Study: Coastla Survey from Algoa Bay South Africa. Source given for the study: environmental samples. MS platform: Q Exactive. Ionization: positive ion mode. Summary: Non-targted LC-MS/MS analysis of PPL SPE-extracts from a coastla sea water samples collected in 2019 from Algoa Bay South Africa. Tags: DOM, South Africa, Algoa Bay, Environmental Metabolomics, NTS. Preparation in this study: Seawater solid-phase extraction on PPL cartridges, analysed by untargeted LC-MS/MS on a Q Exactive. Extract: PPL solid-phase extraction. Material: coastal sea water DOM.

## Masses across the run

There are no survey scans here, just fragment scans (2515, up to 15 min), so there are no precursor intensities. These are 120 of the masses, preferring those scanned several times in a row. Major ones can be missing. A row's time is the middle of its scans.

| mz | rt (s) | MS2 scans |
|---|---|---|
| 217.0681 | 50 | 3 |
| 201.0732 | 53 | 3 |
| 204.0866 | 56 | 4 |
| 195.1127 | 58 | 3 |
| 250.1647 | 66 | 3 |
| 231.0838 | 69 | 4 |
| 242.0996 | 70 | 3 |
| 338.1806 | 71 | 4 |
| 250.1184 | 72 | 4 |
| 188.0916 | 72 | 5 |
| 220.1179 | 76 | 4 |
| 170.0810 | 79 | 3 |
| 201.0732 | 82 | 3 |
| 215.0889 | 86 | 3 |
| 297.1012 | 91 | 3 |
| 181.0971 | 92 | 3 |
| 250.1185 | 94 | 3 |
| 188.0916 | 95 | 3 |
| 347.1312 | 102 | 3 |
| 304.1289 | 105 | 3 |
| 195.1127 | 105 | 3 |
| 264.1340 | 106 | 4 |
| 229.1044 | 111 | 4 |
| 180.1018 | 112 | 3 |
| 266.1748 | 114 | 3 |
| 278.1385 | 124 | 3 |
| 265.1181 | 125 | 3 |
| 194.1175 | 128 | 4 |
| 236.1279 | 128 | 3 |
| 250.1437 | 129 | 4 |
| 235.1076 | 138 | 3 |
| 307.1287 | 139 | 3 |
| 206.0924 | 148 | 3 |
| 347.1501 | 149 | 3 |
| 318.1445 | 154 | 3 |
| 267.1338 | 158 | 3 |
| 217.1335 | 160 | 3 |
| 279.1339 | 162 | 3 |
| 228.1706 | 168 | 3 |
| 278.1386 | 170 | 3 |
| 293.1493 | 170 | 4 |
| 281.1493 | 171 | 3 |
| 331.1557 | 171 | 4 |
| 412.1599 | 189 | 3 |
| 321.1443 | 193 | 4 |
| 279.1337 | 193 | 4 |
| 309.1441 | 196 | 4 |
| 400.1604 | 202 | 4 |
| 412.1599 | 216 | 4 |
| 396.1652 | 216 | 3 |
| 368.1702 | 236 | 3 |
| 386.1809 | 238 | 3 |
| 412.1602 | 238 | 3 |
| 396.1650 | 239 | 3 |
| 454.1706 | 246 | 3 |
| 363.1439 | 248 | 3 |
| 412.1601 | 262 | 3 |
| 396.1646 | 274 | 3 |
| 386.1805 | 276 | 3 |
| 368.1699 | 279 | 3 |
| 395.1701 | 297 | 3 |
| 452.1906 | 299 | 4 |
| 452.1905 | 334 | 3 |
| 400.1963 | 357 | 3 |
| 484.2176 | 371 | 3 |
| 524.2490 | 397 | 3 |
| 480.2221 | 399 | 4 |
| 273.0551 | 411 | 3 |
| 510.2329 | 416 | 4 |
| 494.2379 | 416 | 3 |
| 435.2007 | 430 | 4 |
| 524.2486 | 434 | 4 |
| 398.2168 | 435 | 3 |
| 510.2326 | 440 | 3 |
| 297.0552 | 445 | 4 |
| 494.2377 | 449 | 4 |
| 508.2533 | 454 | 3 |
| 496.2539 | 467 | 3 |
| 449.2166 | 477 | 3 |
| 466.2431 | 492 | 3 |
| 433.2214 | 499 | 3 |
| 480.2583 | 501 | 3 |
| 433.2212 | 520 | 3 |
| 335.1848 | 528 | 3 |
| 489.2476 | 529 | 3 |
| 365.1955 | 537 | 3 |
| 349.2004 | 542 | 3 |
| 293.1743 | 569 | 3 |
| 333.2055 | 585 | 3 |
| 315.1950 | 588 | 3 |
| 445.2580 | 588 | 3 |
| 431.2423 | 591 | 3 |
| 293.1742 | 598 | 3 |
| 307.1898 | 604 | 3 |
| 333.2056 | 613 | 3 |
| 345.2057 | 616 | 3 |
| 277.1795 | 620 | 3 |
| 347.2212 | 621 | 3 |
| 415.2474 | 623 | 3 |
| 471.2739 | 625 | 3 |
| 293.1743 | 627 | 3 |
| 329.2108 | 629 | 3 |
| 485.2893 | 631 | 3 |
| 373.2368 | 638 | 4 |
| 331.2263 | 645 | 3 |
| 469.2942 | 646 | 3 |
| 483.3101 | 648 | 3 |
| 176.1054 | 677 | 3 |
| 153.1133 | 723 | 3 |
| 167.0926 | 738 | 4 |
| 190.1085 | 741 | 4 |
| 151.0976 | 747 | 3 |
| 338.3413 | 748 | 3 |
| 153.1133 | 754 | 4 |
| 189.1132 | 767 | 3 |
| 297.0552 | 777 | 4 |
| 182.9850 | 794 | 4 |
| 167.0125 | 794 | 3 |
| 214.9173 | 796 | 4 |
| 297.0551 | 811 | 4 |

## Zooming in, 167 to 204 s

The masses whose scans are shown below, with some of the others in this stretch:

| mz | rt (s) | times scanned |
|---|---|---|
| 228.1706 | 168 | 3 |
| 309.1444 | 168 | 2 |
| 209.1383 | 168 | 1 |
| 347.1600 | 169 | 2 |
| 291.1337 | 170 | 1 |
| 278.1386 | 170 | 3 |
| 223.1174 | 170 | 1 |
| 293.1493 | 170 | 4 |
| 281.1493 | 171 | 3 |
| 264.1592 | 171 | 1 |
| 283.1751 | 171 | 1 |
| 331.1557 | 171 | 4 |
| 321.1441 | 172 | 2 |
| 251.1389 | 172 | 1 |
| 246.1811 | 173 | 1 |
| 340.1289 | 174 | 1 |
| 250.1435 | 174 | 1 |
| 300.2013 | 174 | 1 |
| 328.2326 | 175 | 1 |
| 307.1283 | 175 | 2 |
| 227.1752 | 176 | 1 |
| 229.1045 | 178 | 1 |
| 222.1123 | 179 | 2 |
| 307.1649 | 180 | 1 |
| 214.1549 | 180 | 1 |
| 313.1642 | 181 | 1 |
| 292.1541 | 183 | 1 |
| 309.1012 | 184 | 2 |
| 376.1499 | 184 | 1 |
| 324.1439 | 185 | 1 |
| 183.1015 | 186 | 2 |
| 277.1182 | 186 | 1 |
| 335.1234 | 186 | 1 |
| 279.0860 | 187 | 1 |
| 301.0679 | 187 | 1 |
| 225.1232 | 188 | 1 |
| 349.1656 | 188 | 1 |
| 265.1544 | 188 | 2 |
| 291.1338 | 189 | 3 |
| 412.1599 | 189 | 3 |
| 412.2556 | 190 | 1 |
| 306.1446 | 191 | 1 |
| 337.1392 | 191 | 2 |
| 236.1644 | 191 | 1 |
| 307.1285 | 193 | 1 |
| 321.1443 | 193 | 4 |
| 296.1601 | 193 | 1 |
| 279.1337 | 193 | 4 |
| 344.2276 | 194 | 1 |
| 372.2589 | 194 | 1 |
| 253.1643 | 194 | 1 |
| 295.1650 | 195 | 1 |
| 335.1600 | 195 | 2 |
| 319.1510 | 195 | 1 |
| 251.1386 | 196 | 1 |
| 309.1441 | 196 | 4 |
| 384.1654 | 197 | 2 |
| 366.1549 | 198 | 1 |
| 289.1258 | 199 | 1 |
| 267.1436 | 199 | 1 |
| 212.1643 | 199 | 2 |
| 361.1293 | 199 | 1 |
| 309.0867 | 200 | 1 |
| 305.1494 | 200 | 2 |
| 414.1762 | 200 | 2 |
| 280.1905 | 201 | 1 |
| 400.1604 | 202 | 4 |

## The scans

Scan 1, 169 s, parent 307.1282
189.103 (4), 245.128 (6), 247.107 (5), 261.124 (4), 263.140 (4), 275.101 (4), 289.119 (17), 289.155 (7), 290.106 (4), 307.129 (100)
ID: The ion is C15H19N2O5+.
Annotated peaks: 307.129 = C15H19N2O5+ precursor | 289.119 = C15H17N2O4+ loss of H2O | 263.140 = C14H19N2O3+ loss of CO2 | 261.124 = C14H17N2O3+ loss of CH2O2 | 247.107 = C13H15N2O3+ loss of C2H4O2 | 245.128 = C14H17N2O2+ loss of CH2O3 | 189.103 = C11H13N2O+

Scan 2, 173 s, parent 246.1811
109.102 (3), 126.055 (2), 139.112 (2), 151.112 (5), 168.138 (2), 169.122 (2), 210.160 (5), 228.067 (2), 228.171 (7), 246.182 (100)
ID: Ion formula probably C11H24N3O3+. This ion alone may not settle the call.
Annotated peaks: 246.182 = C11H24N3O3+ precursor | 228.171 = C11H22N3O2+ loss of H2O | 210.160 = C11H20N3O+ loss of 2 H2O | 169.122 = C10H17O2+ loss of CH7N3O | 168.138 = C10H18NO+ loss of CH6N2O2 | 151.112 = C10H15O+ | 139.112 = C9H15O+ | 126.055 = C6H8NO2+ | 109.102 = C8H13+

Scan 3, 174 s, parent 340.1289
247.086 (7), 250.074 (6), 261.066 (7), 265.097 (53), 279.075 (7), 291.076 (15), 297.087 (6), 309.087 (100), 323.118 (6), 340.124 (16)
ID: Ion formula probably C18H18N3O4+.
Annotated peaks: 309.087 = C17H13N2O4+ loss of CH5N | 297.087 = C16H13N2O4+ loss of C2H5N | 265.097 = C16H13N2O2+ loss of C2H5NO2 | 261.066 = C16H9N2O2+

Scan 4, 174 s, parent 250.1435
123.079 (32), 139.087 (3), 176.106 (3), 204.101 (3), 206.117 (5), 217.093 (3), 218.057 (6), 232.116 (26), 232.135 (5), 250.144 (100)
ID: Ion formula probably C14H20NO3+.

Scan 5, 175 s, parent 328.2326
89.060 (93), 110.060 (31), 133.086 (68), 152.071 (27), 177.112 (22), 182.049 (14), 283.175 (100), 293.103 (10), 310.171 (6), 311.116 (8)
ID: Ion formula probably C14H34NO7+.
Annotated peaks: 283.175 = C12H27O7+ loss of C2H7N | 177.112 = C8H17O4+ | 152.071 = C8H10NO2+ | 89.060 = C4H9O2+

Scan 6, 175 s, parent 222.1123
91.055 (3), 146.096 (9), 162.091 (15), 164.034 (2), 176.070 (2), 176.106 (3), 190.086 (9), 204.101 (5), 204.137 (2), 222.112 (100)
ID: C12H16NO3+; most likely C12H15NO3 as [M+H]+. No structure assigned.
Annotated peaks: 222.112 = C12H16NO3+ precursor | 190.086 = C11H12NO2+ loss of CH4O | 176.070 = C10H10NO2+ loss of C2H6O | 164.034 = C8H6NO3+ loss of C4H10 | 162.091 = C10H12NO+ loss of C2H4O2 | 146.096 = C10H12N+ loss of C2H4O3 | 91.055 = C7H7+

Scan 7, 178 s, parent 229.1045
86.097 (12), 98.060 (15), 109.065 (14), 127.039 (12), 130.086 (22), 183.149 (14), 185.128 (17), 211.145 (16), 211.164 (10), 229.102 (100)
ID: By mass alone: 98.060 C5H8NO+.

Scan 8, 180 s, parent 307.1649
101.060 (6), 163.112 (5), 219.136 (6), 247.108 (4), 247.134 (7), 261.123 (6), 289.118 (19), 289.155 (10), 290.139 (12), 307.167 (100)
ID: Ion formula probably C16H23N2O4+.
Annotated peaks: 307.167 = C16H23N2O4+ precursor | 290.139 = C16H20NO4+ loss of NH3 | 289.155 = C16H21N2O3+ loss of H2O | 261.123 = C14H17N2O3+ loss of C2H6O | 247.134 = C15H19O3+ loss of CH4N2O | 247.108 = C13H15N2O3+ loss of C3H8O | 163.112 = C11H15O+ | 101.060 = C5H9O2+

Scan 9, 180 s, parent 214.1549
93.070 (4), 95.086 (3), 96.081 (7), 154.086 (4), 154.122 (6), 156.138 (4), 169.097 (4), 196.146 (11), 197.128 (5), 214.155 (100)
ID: C10H20N3O2+; most likely C10H19N3O2 as [M+H]+. No structure assigned. This scan alone may not settle the call.
Annotated peaks: 214.155 = C10H20N3O2+ precursor | 197.128 = C10H17N2O2+ loss of NH3 | 169.097 = C8H13N2O2+ loss of C2H7N | 156.138 = C9H18NO+ loss of CH2N2O | 154.122 = C9H16NO+ loss of CH4N2O | 154.086 = C8H12NO2+ loss of C2H8N2 | 96.081 = C6H10N+ | 95.086 = C7H11+ | 93.070 = C7H9+

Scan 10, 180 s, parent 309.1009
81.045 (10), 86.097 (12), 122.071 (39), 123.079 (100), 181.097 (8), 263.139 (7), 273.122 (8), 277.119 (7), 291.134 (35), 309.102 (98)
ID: Ion formula probably C13H17N4O3S+.
Possible structures (probability): cycotiamine, CC(=C1CCOC(=O)S1)N(C=O)Cc1cnc(C)nc1N as [M+H]+ (30%) | Cc1ncc(C[n+]2csc(CCOC(=O)O)c2C)c(N)n1 as [M]+ (in silico) (6%) | other (64%)
Annotated peaks: 309.102 = C13H17N4O3S+ precursor | 181.097 = C9H13N2O2+ | 122.071 = C6H8N3+ | 86.097 = C5H12N+ | 81.045 = C4H5N2+

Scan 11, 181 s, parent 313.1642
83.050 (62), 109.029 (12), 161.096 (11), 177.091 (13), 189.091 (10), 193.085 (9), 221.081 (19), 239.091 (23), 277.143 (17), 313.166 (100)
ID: Ion formula probably C16H25O6+.
Possible structures for C16H24O6 [M+H]+ (probability): Pestalotheol A, CC1(C)CC(=O)C2=C(O1)C(O)C1(O)CC(C(C)(C)O)OC1C2 (10%) | other (90%)
Annotated peaks: 313.166 = C16H25O6+ precursor | 277.143 = C16H21O4+ loss of 2 H2O | 239.091 = C12H15O5+ loss of C4H10O | 193.085 = C11H13O3+ | 177.091 = C11H13O2+ | 109.029 = C6H5O2+ | 83.050 = C5H7O+

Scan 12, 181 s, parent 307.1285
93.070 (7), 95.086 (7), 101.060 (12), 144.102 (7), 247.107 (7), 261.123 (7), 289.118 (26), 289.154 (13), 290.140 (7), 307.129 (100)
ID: C15H19N2O5+; most likely C15H18N2O5 as [M+H]+. No structure assigned.
Possible structures for C15H18N2O5 [M+H]+ (probability): CC(O)C(NC(Cc1c[nH]c2ccccc12)C(=O)O)C(=O)O (15%) | O=C(O)CCC(NCCc1c[nH]c2ccc(O)cc12)C(=O)O (in silico) (12%) | Carbobenzoxyglycyl-proline, O=C(NCC(=O)N1CCCC1C(=O)O)OCc1ccccc1 (4%) | other (69%)
Annotated peaks: 307.129 = C15H19N2O5+ precursor | 289.118 = C15H17N2O4+ loss of H2O | 261.123 = C14H17N2O3+ loss of CH2O2 | 144.102 = C7H14NO2+ | 101.060 = C5H9O2+ | 95.086 = C7H11+ | 93.070 = C7H9+

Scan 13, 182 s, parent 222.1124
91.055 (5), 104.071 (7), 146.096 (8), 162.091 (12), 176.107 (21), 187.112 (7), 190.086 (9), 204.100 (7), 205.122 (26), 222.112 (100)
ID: C12H16NO3+; most likely C12H15NO3 as [M+H]+. No structure assigned.
Annotated peaks: 222.112 = C12H16NO3+ precursor | 190.086 = C11H12NO2+ loss of CH4O | 176.107 = C11H14NO+ loss of CH2O2 | 162.091 = C10H12NO+ loss of C2H4O2 | 146.096 = C10H12N+ loss of C2H4O3 | 104.071 = C4H10NO2+ | 91.055 = C7H7+

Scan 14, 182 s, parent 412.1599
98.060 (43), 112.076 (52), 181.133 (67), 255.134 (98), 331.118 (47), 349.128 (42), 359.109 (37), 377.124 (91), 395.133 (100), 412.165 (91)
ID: The ion is C19H26NO9+.
Annotated peaks: 412.165 = C19H26NO9+ precursor | 377.124 = C19H21O8+ loss of H2O + NH3 | 349.128 = C18H21O7+ loss of CH5NO2 | 331.118 = C18H19O6+

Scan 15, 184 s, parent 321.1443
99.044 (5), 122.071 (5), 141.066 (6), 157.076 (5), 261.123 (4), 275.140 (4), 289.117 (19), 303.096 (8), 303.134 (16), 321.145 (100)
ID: The ion is C16H21N2O5+.
Annotated peaks: 321.145 = C16H21N2O5+ precursor | 303.134 = C16H19N2O4+ loss of H2O | 275.140 = C15H19N2O3+ loss of CH2O2 | 157.076 = C10H9N2+ | 141.066 = C6H9N2O2+ | 99.044 = C5H7O2+

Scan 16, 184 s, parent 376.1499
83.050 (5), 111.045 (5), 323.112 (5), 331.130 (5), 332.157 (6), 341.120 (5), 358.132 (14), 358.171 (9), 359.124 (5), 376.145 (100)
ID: Losses from the precursor: NH3 to 359.124, CH3NO to 331.130. By mass alone: 111.045 C6H7O2+, 83.050 C5H7O+.

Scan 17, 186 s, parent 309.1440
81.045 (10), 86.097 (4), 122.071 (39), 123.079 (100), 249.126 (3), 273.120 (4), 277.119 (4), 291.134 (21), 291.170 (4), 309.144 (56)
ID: The ion is C15H21N2O5+. This scan alone may not settle the call.

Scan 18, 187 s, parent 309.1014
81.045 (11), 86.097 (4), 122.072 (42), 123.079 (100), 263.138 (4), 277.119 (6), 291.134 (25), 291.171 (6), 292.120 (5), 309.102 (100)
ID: Ion formula probably C13H17N4O3S+.
Possible structures (probability): cycotiamine, CC(=C1CCOC(=O)S1)N(C=O)Cc1cnc(C)nc1N as [M+H]+ (30%) | Cc1ncc(C[n+]2csc(CCOC(=O)O)c2C)c(N)n1 as [M]+ (in silico) (6%) | other (64%)
Annotated peaks: 309.102 = C13H17N4O3S+ precursor | 122.072 = C6H8N3+ | 86.097 = C5H12N+ | 81.045 = C4H5N2+

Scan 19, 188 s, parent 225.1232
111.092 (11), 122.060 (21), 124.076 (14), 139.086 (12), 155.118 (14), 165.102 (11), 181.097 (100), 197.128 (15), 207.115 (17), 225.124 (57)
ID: C11H17N2O3+; most likely C11H16N2O3 as [M+H]+. No structure assigned.
Annotated peaks: 225.124 = C11H17N2O3+ precursor | 197.128 = C10H17N2O2+ loss of CO | 181.097 = C9H13N2O2+ loss of C2H4O | 165.102 = C9H13N2O+ loss of C2H4O2 | 155.118 = C8H15N2O+ loss of C3H2O2 | 139.086 = C7H11N2O+ loss of C4H6O2 | 124.076 = C7H10NO+ | 122.060 = C7H8NO+ | 111.092 = C6H11N2+

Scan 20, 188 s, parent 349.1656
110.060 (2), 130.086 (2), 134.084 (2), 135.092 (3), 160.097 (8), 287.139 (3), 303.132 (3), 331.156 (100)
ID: Losses from the precursor: H2O to 331.156. By mass alone: 160.097 C7H14NO3+. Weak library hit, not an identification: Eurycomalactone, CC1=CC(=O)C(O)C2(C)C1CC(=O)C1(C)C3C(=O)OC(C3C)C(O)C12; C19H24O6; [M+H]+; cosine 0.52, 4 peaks.

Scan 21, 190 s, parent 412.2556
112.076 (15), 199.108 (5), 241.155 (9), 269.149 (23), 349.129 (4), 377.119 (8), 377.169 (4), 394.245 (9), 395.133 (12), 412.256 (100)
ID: By mass alone: 112.076 C6H10NO+.

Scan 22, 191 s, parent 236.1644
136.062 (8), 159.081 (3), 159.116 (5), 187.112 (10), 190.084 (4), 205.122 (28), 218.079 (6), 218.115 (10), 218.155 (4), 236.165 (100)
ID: The ion is C14H22NO2+.
Annotated peaks: 236.165 = C14H22NO2+ precursor | 218.155 = C14H20NO+ loss of H2O | 205.122 = C13H17O2+ loss of CH5N | 159.081 = C11H11O+

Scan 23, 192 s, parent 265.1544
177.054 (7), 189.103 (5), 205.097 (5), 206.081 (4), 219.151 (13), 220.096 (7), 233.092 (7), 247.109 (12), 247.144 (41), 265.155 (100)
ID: Ion formula probably C14H21N2O3+.
Annotated peaks: 265.155 = C14H21N2O3+ precursor | 247.144 = C14H19N2O2+ loss of H2O | 220.096 = C12H14NO3+ loss of C2H7N | 206.081 = C11H12NO3+ loss of C3H9N | 205.097 = C11H13N2O2+ loss of C3H8O | 189.103 = C11H13N2O+ loss of C3H8O2 | 177.054 = C10H9O3+ loss of C4H12N2

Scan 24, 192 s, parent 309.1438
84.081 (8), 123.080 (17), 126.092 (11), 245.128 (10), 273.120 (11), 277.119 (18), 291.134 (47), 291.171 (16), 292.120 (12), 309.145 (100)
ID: The ion is C15H21N2O5+.
Annotated peaks: 309.145 = C15H21N2O5+ precursor | 292.120 = C15H18NO5+ loss of NH3 | 291.134 = C15H19N2O4+ loss of H2O | 277.119 = C14H17N2O4+ loss of CH4O | 126.092 = C7H12NO+ | 84.081 = C5H10N+

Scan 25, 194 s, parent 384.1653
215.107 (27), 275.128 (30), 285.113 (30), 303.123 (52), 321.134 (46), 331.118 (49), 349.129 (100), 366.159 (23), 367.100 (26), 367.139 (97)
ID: Losses from the precursor: NH3 to 367.139, H2O + NH3 to 349.129. Candidate ion formulas, none certain: C18H26NO8+ 0.90. Top candidate: [M+NH4]+ of C18H22O8. Under C18H26NO8+: fragment formulas: 367.139 C18H23O8+, 349.129 C18H21O7+, 331.118 C18H19O6+, 321.134 C17H21O6+, 303.123 C17H19O5+, 285.113 C17H17O4+, 275.128 C16H19O4+, 215.107 C14H15O2+. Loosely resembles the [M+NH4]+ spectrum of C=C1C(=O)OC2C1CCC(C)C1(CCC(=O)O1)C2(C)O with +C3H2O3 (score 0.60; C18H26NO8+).

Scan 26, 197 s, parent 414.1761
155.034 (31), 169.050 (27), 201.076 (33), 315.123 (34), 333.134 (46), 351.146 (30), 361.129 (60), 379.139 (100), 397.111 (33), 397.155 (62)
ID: C19H28NO9+; most likely C19H24O9 as [M+NH4]+. No structure assigned.
Annotated peaks: 379.139 = C19H23O8+ loss of H2O + NH3 | 361.129 = C19H21O7+ loss of 2 H2O + NH3 | 351.146 = C18H23O7+ loss of CH5NO2 | 333.134 = C18H21O6+ | 315.123 = C18H19O5+ | 201.076 = C9H13O5+ | 169.050 = C8H9O4+ | 155.034 = C7H7O4+

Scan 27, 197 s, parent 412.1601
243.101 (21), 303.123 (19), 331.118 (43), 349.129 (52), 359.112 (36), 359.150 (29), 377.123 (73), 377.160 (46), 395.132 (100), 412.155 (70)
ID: Losses from the precursor: H2O + NH3 to 377.123.

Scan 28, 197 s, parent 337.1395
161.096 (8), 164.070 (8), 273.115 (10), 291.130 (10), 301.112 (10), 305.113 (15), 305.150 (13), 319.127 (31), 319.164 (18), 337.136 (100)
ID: Losses from the precursor: CH4O to 305.113.

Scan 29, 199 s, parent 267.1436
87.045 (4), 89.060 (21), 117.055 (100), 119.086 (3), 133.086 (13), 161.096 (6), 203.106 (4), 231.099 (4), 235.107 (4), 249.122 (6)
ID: C11H23O7+; most likely C11H22O7 as [M+H]+. No structure assigned.
Annotated peaks: 117.055 = C5H9O3+ | 89.060 = C4H9O2+ | 87.045 = C4H7O2+

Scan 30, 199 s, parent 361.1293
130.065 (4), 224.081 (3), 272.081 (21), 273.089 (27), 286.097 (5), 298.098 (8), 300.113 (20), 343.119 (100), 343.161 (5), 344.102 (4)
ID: C20H17N4O3+; most likely C20H16N4O3 as [M+H]+. No structure assigned.
Annotated peaks: 343.119 = C20H15N4O2+ loss of H2O | 298.098 = C19H12N3O+ loss of CH5NO2 | 286.097 = C18H12N3O+ loss of C2H5NO2 | 273.089 = C17H11N3O+• | 272.081 = C17H10N3O+ loss of C3H7NO2 | 130.065 = C9H8N+

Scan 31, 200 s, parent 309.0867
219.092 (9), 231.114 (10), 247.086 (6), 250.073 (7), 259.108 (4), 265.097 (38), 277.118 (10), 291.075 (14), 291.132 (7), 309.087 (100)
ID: C17H13N2O4+; most likely C17H12N2O4 as [M+H]+. No structure assigned.
Annotated peaks: 309.087 = C17H13N2O4+ precursor | 265.097 = C16H13N2O2+ loss of CO2 | 250.073 = C15H10N2O2+• | 247.086 = C16H11N2O+ loss of CH2O3 | 219.092 = C15H11N2+ loss of C2H2O4

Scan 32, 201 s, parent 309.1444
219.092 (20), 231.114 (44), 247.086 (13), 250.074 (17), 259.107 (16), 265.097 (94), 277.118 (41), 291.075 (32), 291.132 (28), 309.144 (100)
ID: The ion is C15H21N2O5+. This scan alone may not settle the call.

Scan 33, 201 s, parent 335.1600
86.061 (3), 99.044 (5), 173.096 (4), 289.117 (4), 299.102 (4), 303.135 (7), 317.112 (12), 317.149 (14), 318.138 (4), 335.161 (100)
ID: C17H23N2O5+; most likely C17H22N2O5 as [M+H]+. No structure assigned.
Annotated peaks: 335.161 = C17H23N2O5+ precursor | 317.149 = C17H21N2O4+ loss of H2O | 303.135 = C16H19N2O4+ loss of CH4O | 99.044 = C5H7O2+ | 86.061 = C4H8NO+

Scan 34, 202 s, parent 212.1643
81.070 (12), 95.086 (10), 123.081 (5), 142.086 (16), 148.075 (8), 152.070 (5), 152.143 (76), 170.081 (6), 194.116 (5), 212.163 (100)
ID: Losses from the precursor: C2H4O2 to 152.143. Candidate ion formulas, none certain: C12H22NO2+ 0.87. Under C12H22NO2+: assigned product ions: 152.143 C10H18N+, 142.086 C7H12NO2+, 95.086 C7H11+, 81.070 C6H9+.

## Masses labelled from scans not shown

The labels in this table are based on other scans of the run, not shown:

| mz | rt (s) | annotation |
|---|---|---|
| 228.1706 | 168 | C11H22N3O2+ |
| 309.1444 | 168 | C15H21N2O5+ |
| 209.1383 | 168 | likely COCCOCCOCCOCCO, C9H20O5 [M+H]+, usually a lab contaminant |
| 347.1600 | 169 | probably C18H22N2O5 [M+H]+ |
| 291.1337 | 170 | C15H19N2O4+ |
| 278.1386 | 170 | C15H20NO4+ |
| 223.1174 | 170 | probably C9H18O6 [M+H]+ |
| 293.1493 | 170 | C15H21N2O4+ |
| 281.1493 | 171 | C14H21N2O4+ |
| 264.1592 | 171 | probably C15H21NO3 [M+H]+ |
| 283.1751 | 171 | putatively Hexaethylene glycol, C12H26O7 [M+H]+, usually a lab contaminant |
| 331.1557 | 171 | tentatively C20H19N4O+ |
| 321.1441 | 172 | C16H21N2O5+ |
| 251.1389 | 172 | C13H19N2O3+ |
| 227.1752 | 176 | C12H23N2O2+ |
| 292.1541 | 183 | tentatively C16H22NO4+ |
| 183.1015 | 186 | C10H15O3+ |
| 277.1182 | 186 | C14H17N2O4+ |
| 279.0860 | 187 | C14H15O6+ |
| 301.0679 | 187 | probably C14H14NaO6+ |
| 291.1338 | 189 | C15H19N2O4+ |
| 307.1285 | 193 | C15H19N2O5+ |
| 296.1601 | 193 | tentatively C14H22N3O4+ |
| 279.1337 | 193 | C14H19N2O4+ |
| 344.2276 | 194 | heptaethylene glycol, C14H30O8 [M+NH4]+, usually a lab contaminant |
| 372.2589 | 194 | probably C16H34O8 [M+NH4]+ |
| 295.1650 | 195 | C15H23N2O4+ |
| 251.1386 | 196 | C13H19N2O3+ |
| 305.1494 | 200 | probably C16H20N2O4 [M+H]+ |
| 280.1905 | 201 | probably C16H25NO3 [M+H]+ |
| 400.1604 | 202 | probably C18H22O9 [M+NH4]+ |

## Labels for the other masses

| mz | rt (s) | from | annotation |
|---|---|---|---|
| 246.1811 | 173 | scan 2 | tentatively C11H24N3O3+ |
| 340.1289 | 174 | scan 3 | tentatively C18H18N3O4+ |
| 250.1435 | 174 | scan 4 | tentatively C14H20NO3+ |
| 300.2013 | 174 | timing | probably [M+NH4]+ of the molecule that gives 283.1751 (putatively Hexaethylene glycol), usually a lab contaminant |
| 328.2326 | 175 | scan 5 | tentatively C14H34NO7+ |
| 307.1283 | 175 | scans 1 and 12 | probably C15H18N2O5 [M+H]+ |
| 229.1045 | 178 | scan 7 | not assigned |
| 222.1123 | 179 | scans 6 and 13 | probably C12H15NO3 [M+H]+ |
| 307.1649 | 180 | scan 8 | tentatively C16H23N2O4+ |
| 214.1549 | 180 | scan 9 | probably C10H19N3O2 [M+H]+ |
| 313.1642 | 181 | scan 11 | tentatively C16H25O6+ |
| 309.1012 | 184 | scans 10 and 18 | tentatively C13H17N4O3S+ |
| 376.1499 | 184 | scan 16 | not assigned |
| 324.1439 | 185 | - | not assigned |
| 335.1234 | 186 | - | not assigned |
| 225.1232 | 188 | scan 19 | probably C11H16N2O3 [M+H]+ |
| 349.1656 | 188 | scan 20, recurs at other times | not assigned (perhaps background, or a peak's tail) |
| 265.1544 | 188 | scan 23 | tentatively C14H21N2O3+ |
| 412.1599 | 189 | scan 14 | C19H26NO9+ |
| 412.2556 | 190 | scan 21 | not assigned |
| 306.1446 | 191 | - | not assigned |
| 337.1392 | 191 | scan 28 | not assigned |
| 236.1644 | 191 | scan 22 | C14H22NO2+ |
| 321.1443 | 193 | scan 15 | C16H21N2O5+ |
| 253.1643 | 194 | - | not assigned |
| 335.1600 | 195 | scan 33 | probably C17H22N2O5 [M+H]+ |
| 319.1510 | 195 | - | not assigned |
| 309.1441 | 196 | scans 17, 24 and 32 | probably C15H21N2O5+ |
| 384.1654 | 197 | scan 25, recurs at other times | not assigned (perhaps background, or a peak's tail) |
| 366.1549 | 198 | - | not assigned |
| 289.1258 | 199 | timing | probably [M+Na]+ of the molecule that gives 267.1436 (C11H22O7) |
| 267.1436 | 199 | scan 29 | probably C11H22O7 [M+H]+ |
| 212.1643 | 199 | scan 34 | not assigned |
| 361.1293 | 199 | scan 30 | probably C20H16N4O3 [M+H]+ |
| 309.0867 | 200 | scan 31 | probably C17H12N2O4 [M+H]+ |
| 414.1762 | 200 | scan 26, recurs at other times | probably C19H24O9 [M+NH4]+ (perhaps background, or a peak's tail) |

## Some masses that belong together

- At 171 s, 2 masses probably come from one molecule, putatively Hexaethylene glycol (C12H26O7), usually a lab contaminant: 283.1751 [M+H]+ and 300.2013 [M+NH4]+.
- At 199 s, 2 masses probably come from one molecule, C11H22O7: 267.1436 [M+H]+ and 289.1258 [M+Na]+.